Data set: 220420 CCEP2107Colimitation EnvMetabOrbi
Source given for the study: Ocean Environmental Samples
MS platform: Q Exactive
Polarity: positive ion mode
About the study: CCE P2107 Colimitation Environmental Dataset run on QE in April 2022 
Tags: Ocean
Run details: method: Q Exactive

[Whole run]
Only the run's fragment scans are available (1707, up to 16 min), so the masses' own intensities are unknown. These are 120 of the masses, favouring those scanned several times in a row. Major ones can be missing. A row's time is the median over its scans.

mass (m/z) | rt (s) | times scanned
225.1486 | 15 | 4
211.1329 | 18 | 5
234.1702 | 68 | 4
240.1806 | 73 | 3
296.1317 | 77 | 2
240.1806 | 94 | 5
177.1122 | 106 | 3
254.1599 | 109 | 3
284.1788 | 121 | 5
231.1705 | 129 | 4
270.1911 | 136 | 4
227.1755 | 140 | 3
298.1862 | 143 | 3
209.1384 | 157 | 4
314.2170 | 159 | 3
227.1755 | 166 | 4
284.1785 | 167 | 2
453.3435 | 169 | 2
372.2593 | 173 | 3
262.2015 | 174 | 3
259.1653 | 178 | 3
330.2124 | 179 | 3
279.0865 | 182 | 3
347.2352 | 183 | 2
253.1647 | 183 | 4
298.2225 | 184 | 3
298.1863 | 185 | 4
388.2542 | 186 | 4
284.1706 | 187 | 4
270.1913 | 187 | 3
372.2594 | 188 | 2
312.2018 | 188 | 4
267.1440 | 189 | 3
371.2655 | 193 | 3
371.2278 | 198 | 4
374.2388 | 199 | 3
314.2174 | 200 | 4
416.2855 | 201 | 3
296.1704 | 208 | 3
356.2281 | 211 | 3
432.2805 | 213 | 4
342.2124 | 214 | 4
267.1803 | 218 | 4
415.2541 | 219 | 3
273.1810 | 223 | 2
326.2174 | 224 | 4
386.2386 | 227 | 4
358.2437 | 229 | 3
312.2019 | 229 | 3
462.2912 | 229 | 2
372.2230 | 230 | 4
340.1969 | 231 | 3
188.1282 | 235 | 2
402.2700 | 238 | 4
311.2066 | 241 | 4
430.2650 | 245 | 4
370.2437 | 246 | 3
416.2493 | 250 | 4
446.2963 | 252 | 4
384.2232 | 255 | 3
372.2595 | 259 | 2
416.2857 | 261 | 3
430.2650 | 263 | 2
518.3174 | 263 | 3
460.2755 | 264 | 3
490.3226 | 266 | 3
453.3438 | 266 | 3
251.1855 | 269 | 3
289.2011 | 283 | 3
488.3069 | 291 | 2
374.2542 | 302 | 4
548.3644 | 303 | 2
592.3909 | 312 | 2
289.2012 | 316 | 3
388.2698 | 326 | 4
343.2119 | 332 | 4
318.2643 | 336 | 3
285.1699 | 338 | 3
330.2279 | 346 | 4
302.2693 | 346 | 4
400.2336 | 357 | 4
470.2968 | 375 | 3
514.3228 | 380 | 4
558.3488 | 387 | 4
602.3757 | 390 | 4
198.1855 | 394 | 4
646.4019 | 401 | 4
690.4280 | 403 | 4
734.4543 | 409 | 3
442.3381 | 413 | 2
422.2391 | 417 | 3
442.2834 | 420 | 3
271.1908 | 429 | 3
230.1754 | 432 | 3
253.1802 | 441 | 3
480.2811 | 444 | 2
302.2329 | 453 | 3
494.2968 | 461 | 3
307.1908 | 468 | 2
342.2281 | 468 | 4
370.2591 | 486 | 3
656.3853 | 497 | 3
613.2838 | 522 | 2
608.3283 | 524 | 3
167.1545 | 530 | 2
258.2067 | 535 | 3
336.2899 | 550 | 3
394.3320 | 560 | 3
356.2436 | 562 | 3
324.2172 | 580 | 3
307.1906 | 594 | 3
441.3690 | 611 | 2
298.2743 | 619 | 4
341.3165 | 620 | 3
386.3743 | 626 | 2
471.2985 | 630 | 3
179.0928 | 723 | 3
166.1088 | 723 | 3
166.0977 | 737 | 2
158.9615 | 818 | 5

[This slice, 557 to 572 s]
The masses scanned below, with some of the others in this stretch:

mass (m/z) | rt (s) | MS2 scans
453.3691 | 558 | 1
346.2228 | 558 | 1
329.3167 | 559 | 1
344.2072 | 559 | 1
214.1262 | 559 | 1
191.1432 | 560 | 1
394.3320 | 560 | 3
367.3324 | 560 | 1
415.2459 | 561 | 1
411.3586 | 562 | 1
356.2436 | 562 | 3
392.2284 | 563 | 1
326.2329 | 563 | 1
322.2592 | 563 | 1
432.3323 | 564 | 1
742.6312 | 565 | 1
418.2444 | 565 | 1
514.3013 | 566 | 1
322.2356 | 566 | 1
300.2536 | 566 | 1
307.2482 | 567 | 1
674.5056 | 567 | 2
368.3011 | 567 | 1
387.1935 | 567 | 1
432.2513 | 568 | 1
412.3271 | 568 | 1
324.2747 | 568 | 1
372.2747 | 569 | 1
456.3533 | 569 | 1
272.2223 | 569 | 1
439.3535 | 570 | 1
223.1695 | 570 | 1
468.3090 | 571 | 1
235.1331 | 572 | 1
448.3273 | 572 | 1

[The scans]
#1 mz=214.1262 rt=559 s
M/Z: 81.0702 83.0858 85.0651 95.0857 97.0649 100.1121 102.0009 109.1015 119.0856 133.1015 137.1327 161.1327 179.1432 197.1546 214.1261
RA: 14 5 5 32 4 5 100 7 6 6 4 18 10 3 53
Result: C11H20NOS+; most likely C11H19NOS as [M+H]+. No structure assigned. (p = 0.78).
Peak assignments:
81.0702 C6H9+
83.0858 C6H11+
85.0651 C5H9O+
95.0857 C7H11+
100.1121 C6H14N+
102.0009 C3H4NOS+
109.1015 C8H13+
119.0856 C9H11+
214.1261 C11H20NOS+ (precursor)

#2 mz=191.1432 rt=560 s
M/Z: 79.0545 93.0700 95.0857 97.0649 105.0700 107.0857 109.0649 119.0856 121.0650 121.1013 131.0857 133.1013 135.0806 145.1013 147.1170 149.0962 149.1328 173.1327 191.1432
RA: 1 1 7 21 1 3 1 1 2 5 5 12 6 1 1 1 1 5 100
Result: C13H19O+; most likely C13H18O as [M+H]+. No structure assigned. (p = 0.89).
Possible structures for C13H18O [M+H]+ (probability):
0.11 4a,5,6-trimethyl-3,4,5,6-tetrahydronaphthalen-2-one, CC1C=CC2=CC(=O)CCC2(C)C1C
0.11 4a,6,6-trimethyl-4,5-dihydro-3H-naphthalen-2-one, CC1(C)C=CC2=CC(=O)CCC2(C)C1
0.78 other
Peak assignments:
95.0857 C7H11+
97.0649 C6H9O+
105.0700 C8H9+
107.0857 C8H11+
109.0649 C7H9O+
119.0856 C9H11+
121.0650 C8H9O+
121.1013 C9H13+
131.0857 C10H11+
135.0806 C9H11O+
145.1013 C11H13+
147.1170 C11H15+
173.1327 C13H17+
191.1432 C13H19O+ (precursor)

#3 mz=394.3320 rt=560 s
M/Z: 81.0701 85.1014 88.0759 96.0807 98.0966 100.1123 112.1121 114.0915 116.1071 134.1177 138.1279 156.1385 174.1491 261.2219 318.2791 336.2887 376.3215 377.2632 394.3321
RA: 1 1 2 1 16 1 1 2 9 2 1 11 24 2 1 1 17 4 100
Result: Composition C24H44NO3+; not identified further. (p = 0.99).
Peak assignments:
81.0701 C6H9+
88.0759 C4H10NO+
98.0966 C6H12N+
100.1123 C6H14N+
112.1121 C7H14N+
114.0915 C6H12NO+
116.1071 C6H14NO+
134.1177 C6H16NO2+
138.1279 C9H16N+
156.1385 C9H18NO+
174.1491 C9H20NO2+
261.2219 C18H29O+
318.2791 C21H36NO+
376.3215 C24H42NO2+
394.3321 C24H44NO3+ (precursor)

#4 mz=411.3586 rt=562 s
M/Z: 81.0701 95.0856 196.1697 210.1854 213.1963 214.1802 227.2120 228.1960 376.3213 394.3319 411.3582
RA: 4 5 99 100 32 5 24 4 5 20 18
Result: Composition C24H47N2O3+; not identified further. (p = 0.90).
Peak assignments:
95.0856 C7H11+
196.1697 C12H22NO+
210.1854 C13H24NO+
213.1963 C12H25N2O+
214.1802 C12H24NO2+
227.2120 C13H27N2O+
228.1960 C13H26NO2+
376.3213 C24H42NO2+
394.3319 C24H44NO3+
411.3582 C24H47N2O3+ (precursor)

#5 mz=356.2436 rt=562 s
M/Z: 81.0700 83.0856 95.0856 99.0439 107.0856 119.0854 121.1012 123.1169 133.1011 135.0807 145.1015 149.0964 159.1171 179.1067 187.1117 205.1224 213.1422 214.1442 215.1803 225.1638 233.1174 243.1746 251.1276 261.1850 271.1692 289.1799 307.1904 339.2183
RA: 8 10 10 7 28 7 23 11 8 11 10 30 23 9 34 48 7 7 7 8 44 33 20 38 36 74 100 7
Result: Probably not a sample metabolite as such: calcium adduct ion, CaC14H37N4O2Na+. (p = 0.50)

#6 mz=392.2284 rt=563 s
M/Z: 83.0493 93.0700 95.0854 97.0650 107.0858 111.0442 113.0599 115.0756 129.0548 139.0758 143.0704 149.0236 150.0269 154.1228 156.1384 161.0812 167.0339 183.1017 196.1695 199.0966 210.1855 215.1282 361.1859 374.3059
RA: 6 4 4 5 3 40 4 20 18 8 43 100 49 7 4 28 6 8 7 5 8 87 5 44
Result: C18H34NO8+; most likely C18H30O8 as [M+NH4]+. No structure assigned. (p = 0.96).
Possible structures for C18H30O8 [M+NH4]+ (probability):
0.23 COC(=O)CCCCC(=O)OCCCCOC(=O)CCCCC(=O)OC
0.77 other
Peak assignments:
83.0493 C5H7O+
97.0650 C6H9O+
111.0442 C6H7O2+
115.0756 C6H11O2+
129.0548 C6H9O3+
139.0758 C8H11O2+
143.0704 C7H11O3+
149.0236 C8H5O3+
154.1228 C9H16NO+
161.0812 C7H13O4+
167.0339 C8H7O4+
183.1017 C10H15O3+
196.1695 C12H22NO+
199.0966 C10H15O4+
210.1855 C13H24NO+
215.1282 C11H19O4+
361.1859 C17H29O8+

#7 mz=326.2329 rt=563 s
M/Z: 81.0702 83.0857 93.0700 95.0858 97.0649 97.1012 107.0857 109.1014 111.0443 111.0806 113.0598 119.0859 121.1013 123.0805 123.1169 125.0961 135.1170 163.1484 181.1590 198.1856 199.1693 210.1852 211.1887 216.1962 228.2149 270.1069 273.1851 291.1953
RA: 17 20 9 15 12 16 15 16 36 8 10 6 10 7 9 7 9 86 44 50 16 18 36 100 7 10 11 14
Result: Composition C18H32NO4+; not identified further. (p = 0.98).
Peak assignments:
81.0702 C6H9+
83.0857 C6H11+
93.0700 C7H9+
95.0858 C7H11+
97.0649 C6H9O+
97.1012 C7H13+
107.0857 C8H11+
109.1014 C8H13+
111.0443 C6H7O2+
111.0806 C7H11O+
113.0598 C6H9O2+
119.0859 C9H11+
121.1013 C9H13+
123.0805 C8H11O+
123.1169 C9H15+
125.0961 C8H13O+
135.1170 C10H15+
163.1484 C12H19+
181.1590 C12H21O+
198.1856 C12H24NO+
199.1693 C12H23O2+
210.1852 C13H24NO+
216.1962 C12H26NO2+
273.1851 C18H25O2+
291.1953 C18H27O3+

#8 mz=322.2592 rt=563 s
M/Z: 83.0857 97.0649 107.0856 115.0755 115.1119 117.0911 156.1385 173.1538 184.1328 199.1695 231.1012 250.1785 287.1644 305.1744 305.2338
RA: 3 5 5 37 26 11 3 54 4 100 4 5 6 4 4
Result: C16H36NO5+; most likely C16H32O5 as [M+NH4]+. No structure assigned. (p = 0.85).
Peak assignments:
97.0649 C6H9O+
107.0856 C8H11+
115.0755 C6H11O2+
115.1119 C7H15O+
117.0911 C6H13O2+
173.1538 C10H21O2+

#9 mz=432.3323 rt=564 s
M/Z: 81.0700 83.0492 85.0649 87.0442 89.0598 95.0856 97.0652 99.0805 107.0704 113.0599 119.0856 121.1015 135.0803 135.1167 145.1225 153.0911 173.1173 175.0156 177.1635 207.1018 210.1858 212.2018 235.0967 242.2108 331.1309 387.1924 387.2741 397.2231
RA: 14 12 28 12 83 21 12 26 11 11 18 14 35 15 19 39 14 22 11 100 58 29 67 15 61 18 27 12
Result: Tentative composition C23H46NO6+. (p = 0.57).
Peak assignments:
81.0700 C6H9+
83.0492 C5H7O+
85.0649 C5H9O+
87.0442 C4H7O2+
95.0856 C7H11+
97.0652 C6H9O+
99.0805 C6H11O+
107.0704 C4H11O3+
113.0599 C6H9O2+
119.0856 C9H11+
121.1015 C9H13+
135.0803 C9H11O+
135.1167 C10H15+
145.1225 C8H17O2+
153.0911 C9H13O2+
173.1173 C9H17O3+
177.1635 C13H21+
207.1018 C12H15O3+
210.1858 C13H24NO+
212.2018 C13H26NO+
242.2108 C14H28NO2+
387.2741 C21H39O6+

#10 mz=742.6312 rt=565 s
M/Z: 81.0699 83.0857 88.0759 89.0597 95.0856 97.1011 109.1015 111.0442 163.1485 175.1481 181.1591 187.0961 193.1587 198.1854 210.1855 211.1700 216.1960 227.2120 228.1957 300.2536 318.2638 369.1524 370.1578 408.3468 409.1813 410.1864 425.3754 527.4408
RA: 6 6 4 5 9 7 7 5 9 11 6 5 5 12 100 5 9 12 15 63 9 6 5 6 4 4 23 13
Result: Fragments with one fitting formula: 163.1485 C12H19+, 111.0442 C6H7O2+, 109.1015 C8H13+, 97.1011 C7H13+, 95.0856 C7H11+, 89.0597 C4H9O2+, 83.0857 C6H11+, 81.0699 C6H9+. Formula candidates: C42H84N3O7+, score 0.36.

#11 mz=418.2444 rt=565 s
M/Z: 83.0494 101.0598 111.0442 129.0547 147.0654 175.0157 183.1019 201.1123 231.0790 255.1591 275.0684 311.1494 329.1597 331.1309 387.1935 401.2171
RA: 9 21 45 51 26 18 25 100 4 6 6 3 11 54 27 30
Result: Composition C20H36NO8+; not identified further. (p = 0.91).
Peak assignments:
83.0494 C5H7O+
101.0598 C5H9O2+
111.0442 C6H7O2+
129.0547 C6H9O3+
147.0654 C6H11O4+
183.1019 C10H15O3+
201.1123 C10H17O4+
255.1591 C14H23O4+
329.1597 C16H25O7+
401.2171 C20H33O8+

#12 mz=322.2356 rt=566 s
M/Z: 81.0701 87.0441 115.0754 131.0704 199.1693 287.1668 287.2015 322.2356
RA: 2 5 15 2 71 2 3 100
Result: Tentative composition C17H33NNaO3+. This ion alone may not settle the call. (p = 0.87).
Peak assignments:
87.0441 C4H7O2+
115.0754 C6H11O2+
199.1693 C12H23O2+
322.2356 C17H33NNaO3+ (precursor)

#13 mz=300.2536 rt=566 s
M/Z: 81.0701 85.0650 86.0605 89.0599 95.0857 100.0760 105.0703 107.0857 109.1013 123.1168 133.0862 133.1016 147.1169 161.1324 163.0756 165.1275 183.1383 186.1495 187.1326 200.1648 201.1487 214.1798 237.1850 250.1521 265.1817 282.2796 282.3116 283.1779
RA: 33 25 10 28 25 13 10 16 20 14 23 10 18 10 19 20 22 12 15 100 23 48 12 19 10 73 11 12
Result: Tentative composition C17H34NO3+. (p = 0.88).
Peak assignments:
81.0701 C6H9+
85.0650 C5H9O+
86.0605 C4H8NO+
95.0857 C7H11+
100.0760 C5H10NO+
105.0703 C8H9+
107.0857 C8H11+
109.1013 C8H13+
123.1168 C9H15+
147.1169 C11H15+
161.1324 C12H17+
165.1275 C11H17O+
183.1383 C11H19O2+
186.1495 C10H20NO2+
187.1326 C10H19O3+
200.1648 C11H22NO2+
201.1487 C11H21O3+
214.1798 C12H24NO2+
237.1850 C15H25O2+

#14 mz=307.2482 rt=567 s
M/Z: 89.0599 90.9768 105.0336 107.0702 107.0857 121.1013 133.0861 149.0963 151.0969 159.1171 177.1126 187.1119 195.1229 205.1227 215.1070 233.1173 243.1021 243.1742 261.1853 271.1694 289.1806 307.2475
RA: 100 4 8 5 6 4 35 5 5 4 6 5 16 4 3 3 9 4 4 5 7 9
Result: Composition C16H35O5+; not identified further. (p = 1.00).
Peak assignments:
89.0599 C4H9O2+
107.0702 C4H11O3+
107.0857 C8H11+
149.0963 C10H13O+
151.0969 C6H15O4+
159.1171 C12H15+
177.1126 C8H17O4+
195.1229 C8H19O5+
307.2475 C16H35O5+ (precursor)

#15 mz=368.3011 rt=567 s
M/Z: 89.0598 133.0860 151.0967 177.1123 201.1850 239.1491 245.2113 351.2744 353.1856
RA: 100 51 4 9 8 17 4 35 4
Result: Likely 3,6,9,12,15-Pentaoxatricosan-1-ol, CCCCCCCCOCCOCCOCCOCCOCCO (C18H38O6, [M+NH4]+). (p = 0.70).
Possible structures for C18H38O6 [M+NH4]+ (probability):
0.70 3,6,9,12,15-Pentaoxatricosan-1-ol, CCCCCCCCOCCOCCOCCOCCOCCO
0.30 other
Peak assignments:
89.0598 C4H9O2+
177.1123 C8H17O4+
201.1850 C12H25O2+
239.1491 C10H23O6+
351.2744 C18H39O6+

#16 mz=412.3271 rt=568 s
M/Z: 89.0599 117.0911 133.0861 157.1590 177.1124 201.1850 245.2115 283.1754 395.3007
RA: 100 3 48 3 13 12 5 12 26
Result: C20H46NO7+; most likely C20H42O7 as [M+NH4]+. No structure assigned. (p = 0.99).
Possible structures for C20H42O7 [M+NH4]+ (probability):
0.38 CCCCCCCCOCCOCCOCCOCCOCCOCCO
0.04 CCCCC(CC)COCCOCCOCCOCCOCCOCCO
0.58 other
Peak assignments:
89.0599 C4H9O2+
177.1124 C8H17O4+
201.1850 C12H25O2+
283.1754 C12H27O7+
395.3007 C20H43O7+

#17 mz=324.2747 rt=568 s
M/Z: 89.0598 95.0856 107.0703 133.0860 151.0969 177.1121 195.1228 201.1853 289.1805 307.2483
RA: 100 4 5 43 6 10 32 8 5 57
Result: Likely CCCCCCCCOCCOCCOCCOCCO (C16H34O5, [M+NH4]+). (p = 0.70).
Possible structures for C16H34O5 [M+NH4]+ (probability):
0.70 CCCCCCCCOCCOCCOCCOCCO
0.30 other
Peak assignments:
89.0598 C4H9O2+
107.0703 C4H11O3+
151.0969 C6H15O4+
177.1121 C8H17O4+
195.1228 C8H19O5+
307.2483 C16H35O5+

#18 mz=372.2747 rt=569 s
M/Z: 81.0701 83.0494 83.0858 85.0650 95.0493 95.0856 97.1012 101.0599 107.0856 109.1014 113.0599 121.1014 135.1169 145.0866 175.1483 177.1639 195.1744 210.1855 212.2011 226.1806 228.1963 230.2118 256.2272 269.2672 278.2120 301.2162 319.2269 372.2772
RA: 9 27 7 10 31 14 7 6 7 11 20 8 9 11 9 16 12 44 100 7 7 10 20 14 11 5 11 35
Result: Composition C20H38NO5+; not identified further. (p = 0.94).
Peak assignments:
81.0701 C6H9+
83.0494 C5H7O+
83.0858 C6H11+
85.0650 C5H9O+
95.0493 C6H7O+
95.0856 C7H11+
97.1012 C7H13+
101.0599 C5H9O2+
107.0856 C8H11+
109.1014 C8H13+
113.0599 C6H9O2+
121.1014 C9H13+
135.1169 C10H15+
145.0866 C7H13O3+
175.1483 C13H19+
177.1639 C13H21+
195.1744 C13H23O+
210.1855 C13H24NO+
212.2011 C13H26NO+
226.1806 C13H24NO2+
228.1963 C13H26NO2+
230.2118 C13H28NO2+
256.2272 C15H30NO2+
278.2120 C17H28NO2+
301.2162 C20H29O2+
319.2269 C20H31O3+
372.2772 C20H38NO5+ (precursor)

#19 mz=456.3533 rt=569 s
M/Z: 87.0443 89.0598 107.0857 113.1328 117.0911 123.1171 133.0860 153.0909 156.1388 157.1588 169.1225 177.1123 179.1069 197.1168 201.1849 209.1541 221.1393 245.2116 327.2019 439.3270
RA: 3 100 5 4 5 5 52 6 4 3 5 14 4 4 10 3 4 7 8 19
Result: C22H50NO8+; most likely C22H46O8 as [M+NH4]+. No structure assigned. (p = 0.98). Class: Organooxygen compounds.
Possible structures for C22H46O8 [M+NH4]+ (probability):
0.50 CCCCCCCCOCCOCCOCCOCCOCCOCCOCCO
0.07 CCCCC(CC)COCCOCCOCCOCCOCCOCCOCCO
0.43 other
Peak assignments:
89.0598 C4H9O2+
107.0857 C8H11+
117.0911 C6H13O2+
123.1171 C9H15+
153.0909 C9H13O2+
169.1225 C10H17O2+
177.1123 C8H17O4+
179.1069 C11H15O2+
197.1168 C11H17O3+
201.1849 C12H25O2+
245.2116 C14H29O3+
327.2019 C14H31O8+
439.3270 C22H47O8+

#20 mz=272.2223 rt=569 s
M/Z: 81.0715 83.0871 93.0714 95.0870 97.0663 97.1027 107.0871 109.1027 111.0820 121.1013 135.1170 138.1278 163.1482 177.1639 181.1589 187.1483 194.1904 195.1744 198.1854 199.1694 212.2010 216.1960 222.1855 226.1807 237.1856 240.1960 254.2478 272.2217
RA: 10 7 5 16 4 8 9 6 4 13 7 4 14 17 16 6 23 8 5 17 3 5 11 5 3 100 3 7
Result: C15H30NO3+; most likely C15H29NO3 as [M+H]+. No structure assigned. (p = 0.97).
Peak assignments:
121.1013 C9H13+
135.1170 C10H15+
163.1482 C12H19+
177.1639 C13H21+
181.1589 C12H21O+
187.1483 C14H19+
194.1904 C13H24N+
195.1744 C13H23O+
198.1854 C12H24NO+
199.1694 C12H23O2+
216.1960 C12H26NO2+
222.1855 C14H24NO+
226.1807 C13H24NO2+
240.1960 C14H26NO2+
272.2217 C15H30NO3+ (precursor)

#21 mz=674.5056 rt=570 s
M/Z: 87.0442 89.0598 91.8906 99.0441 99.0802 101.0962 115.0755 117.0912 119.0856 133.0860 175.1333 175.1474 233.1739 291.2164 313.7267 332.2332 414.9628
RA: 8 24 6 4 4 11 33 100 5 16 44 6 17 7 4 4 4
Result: [M+NH4]+ of C33H68O12; best candidate, uncertain: PPG (11), CC(O)COC(C)COC(C)COC(C)COC(C)COC(C)COC(C)COC(C)COC(C)COC(C)COC(C)CO. (p = 0.69).
Possible structures for C33H68O12 [M+NH4]+ (probability):
0.69 PPG (11), CC(O)COC(C)COC(C)COC(C)COC(C)COC(C)COC(C)COC(C)COC(C)COC(C)COC(C)CO
0.31 other
Peak assignments:
87.0442 C4H7O2+
89.0598 C4H9O2+
99.0441 C5H7O2+
99.0802 C6H11O+
101.0962 C6H13O+
115.0755 C6H11O2+
117.0912 C6H13O2+
119.0856 C9H11+
175.1333 C9H19O3+
175.1474 C13H19+
291.2164 C15H31O5+

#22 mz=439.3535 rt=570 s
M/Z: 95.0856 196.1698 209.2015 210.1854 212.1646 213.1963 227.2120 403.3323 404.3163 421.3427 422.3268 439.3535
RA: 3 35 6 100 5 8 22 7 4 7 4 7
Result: Composition C25H47N2O4+; not identified further. (p = 0.94).
Peak assignments:
196.1698 C12H22NO+
209.2015 C13H25N2+
210.1854 C13H24NO+
212.1646 C12H22NO2+
213.1963 C12H25N2O+
227.2120 C13H27N2O+
403.3323 C25H43N2O2+
404.3163 C25H42NO3+
421.3427 C25H45N2O3+
439.3535 C25H47N2O4+ (precursor)

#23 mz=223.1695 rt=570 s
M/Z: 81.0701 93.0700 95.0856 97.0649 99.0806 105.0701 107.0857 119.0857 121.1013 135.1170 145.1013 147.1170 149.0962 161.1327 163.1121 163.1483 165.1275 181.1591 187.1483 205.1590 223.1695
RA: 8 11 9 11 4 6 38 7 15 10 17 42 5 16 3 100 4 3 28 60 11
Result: Composition C14H23O2+; not identified further. (p = 1.00).
Peak assignments:
81.0701 C6H9+
93.0700 C7H9+
95.0856 C7H11+
97.0649 C6H9O+
99.0806 C6H11O+
105.0701 C8H9+
107.0857 C8H11+
119.0857 C9H11+
121.1013 C9H13+
135.1170 C10H15+
145.1013 C11H13+
147.1170 C11H15+
149.0962 C10H13O+
161.1327 C12H17+
163.1483 C12H19+
165.1275 C11H17O+
187.1483 C14H19+
205.1590 C14H21O+
223.1695 C14H23O2+ (precursor)

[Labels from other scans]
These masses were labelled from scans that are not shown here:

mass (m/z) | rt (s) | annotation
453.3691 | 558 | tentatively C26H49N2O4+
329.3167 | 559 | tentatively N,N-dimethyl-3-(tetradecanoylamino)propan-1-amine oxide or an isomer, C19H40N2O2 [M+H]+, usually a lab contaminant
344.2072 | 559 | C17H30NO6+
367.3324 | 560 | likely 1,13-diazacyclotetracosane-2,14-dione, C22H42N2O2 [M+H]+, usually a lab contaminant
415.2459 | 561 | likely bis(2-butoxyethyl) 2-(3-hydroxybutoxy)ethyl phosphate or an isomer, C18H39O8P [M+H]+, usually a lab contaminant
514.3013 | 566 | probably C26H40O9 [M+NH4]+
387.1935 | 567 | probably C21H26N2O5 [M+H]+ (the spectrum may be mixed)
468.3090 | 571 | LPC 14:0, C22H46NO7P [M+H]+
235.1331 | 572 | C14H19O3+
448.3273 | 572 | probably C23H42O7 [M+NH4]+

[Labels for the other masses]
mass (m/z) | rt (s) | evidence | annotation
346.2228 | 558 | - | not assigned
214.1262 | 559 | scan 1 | probably C11H19NOS [M+H]+
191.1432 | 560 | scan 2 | probably C13H18O [M+H]+
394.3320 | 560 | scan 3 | C24H44NO3+
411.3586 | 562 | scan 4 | C24H47N2O3+
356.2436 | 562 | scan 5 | probably a calcium adduct ion
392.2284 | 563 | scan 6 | probably C18H30O8 [M+NH4]+
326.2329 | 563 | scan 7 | C18H32NO4+
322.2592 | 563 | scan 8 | probably C16H32O5 [M+NH4]+
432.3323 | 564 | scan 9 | tentatively C23H46NO6+
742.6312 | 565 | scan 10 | not assigned
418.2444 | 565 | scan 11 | C20H36NO8+
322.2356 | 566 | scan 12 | tentatively C17H33NNaO3+
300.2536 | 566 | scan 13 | tentatively C17H34NO3+
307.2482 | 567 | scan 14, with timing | probably [M+H]+ of the molecule that gives 324.2747 (likely CCCCCCCCOCCOCCOCCOCCO), usually a lab contaminant
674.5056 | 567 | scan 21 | tentatively PPG (11), C33H68O12 [M+NH4]+, usually a lab contaminant
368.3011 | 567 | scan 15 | likely 3,6,9,12,15-Pentaoxatricosan-1-ol, C18H38O6 [M+NH4]+, usually a lab contaminant
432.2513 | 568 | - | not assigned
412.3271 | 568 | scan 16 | probably C20H42O7 [M+NH4]+
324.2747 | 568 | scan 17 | likely CCCCCCCCOCCOCCOCCOCCO, C16H34O5 [M+NH4]+, usually a lab contaminant
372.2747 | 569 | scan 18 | C20H38NO5+
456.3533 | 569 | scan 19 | probably C22H46O8 [M+NH4]+
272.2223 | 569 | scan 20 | probably C15H29NO3 [M+H]+
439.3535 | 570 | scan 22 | C25H47N2O4+
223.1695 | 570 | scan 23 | C14H23O2+

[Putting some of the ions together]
- At 568 s, 2 masses probably come from one molecule, likely CCCCCCCCOCCOCCOCCOCCO (C16H34O5), usually a lab contaminant: 324.2747 [M+NH4]+ and 307.2482 [M+H]+.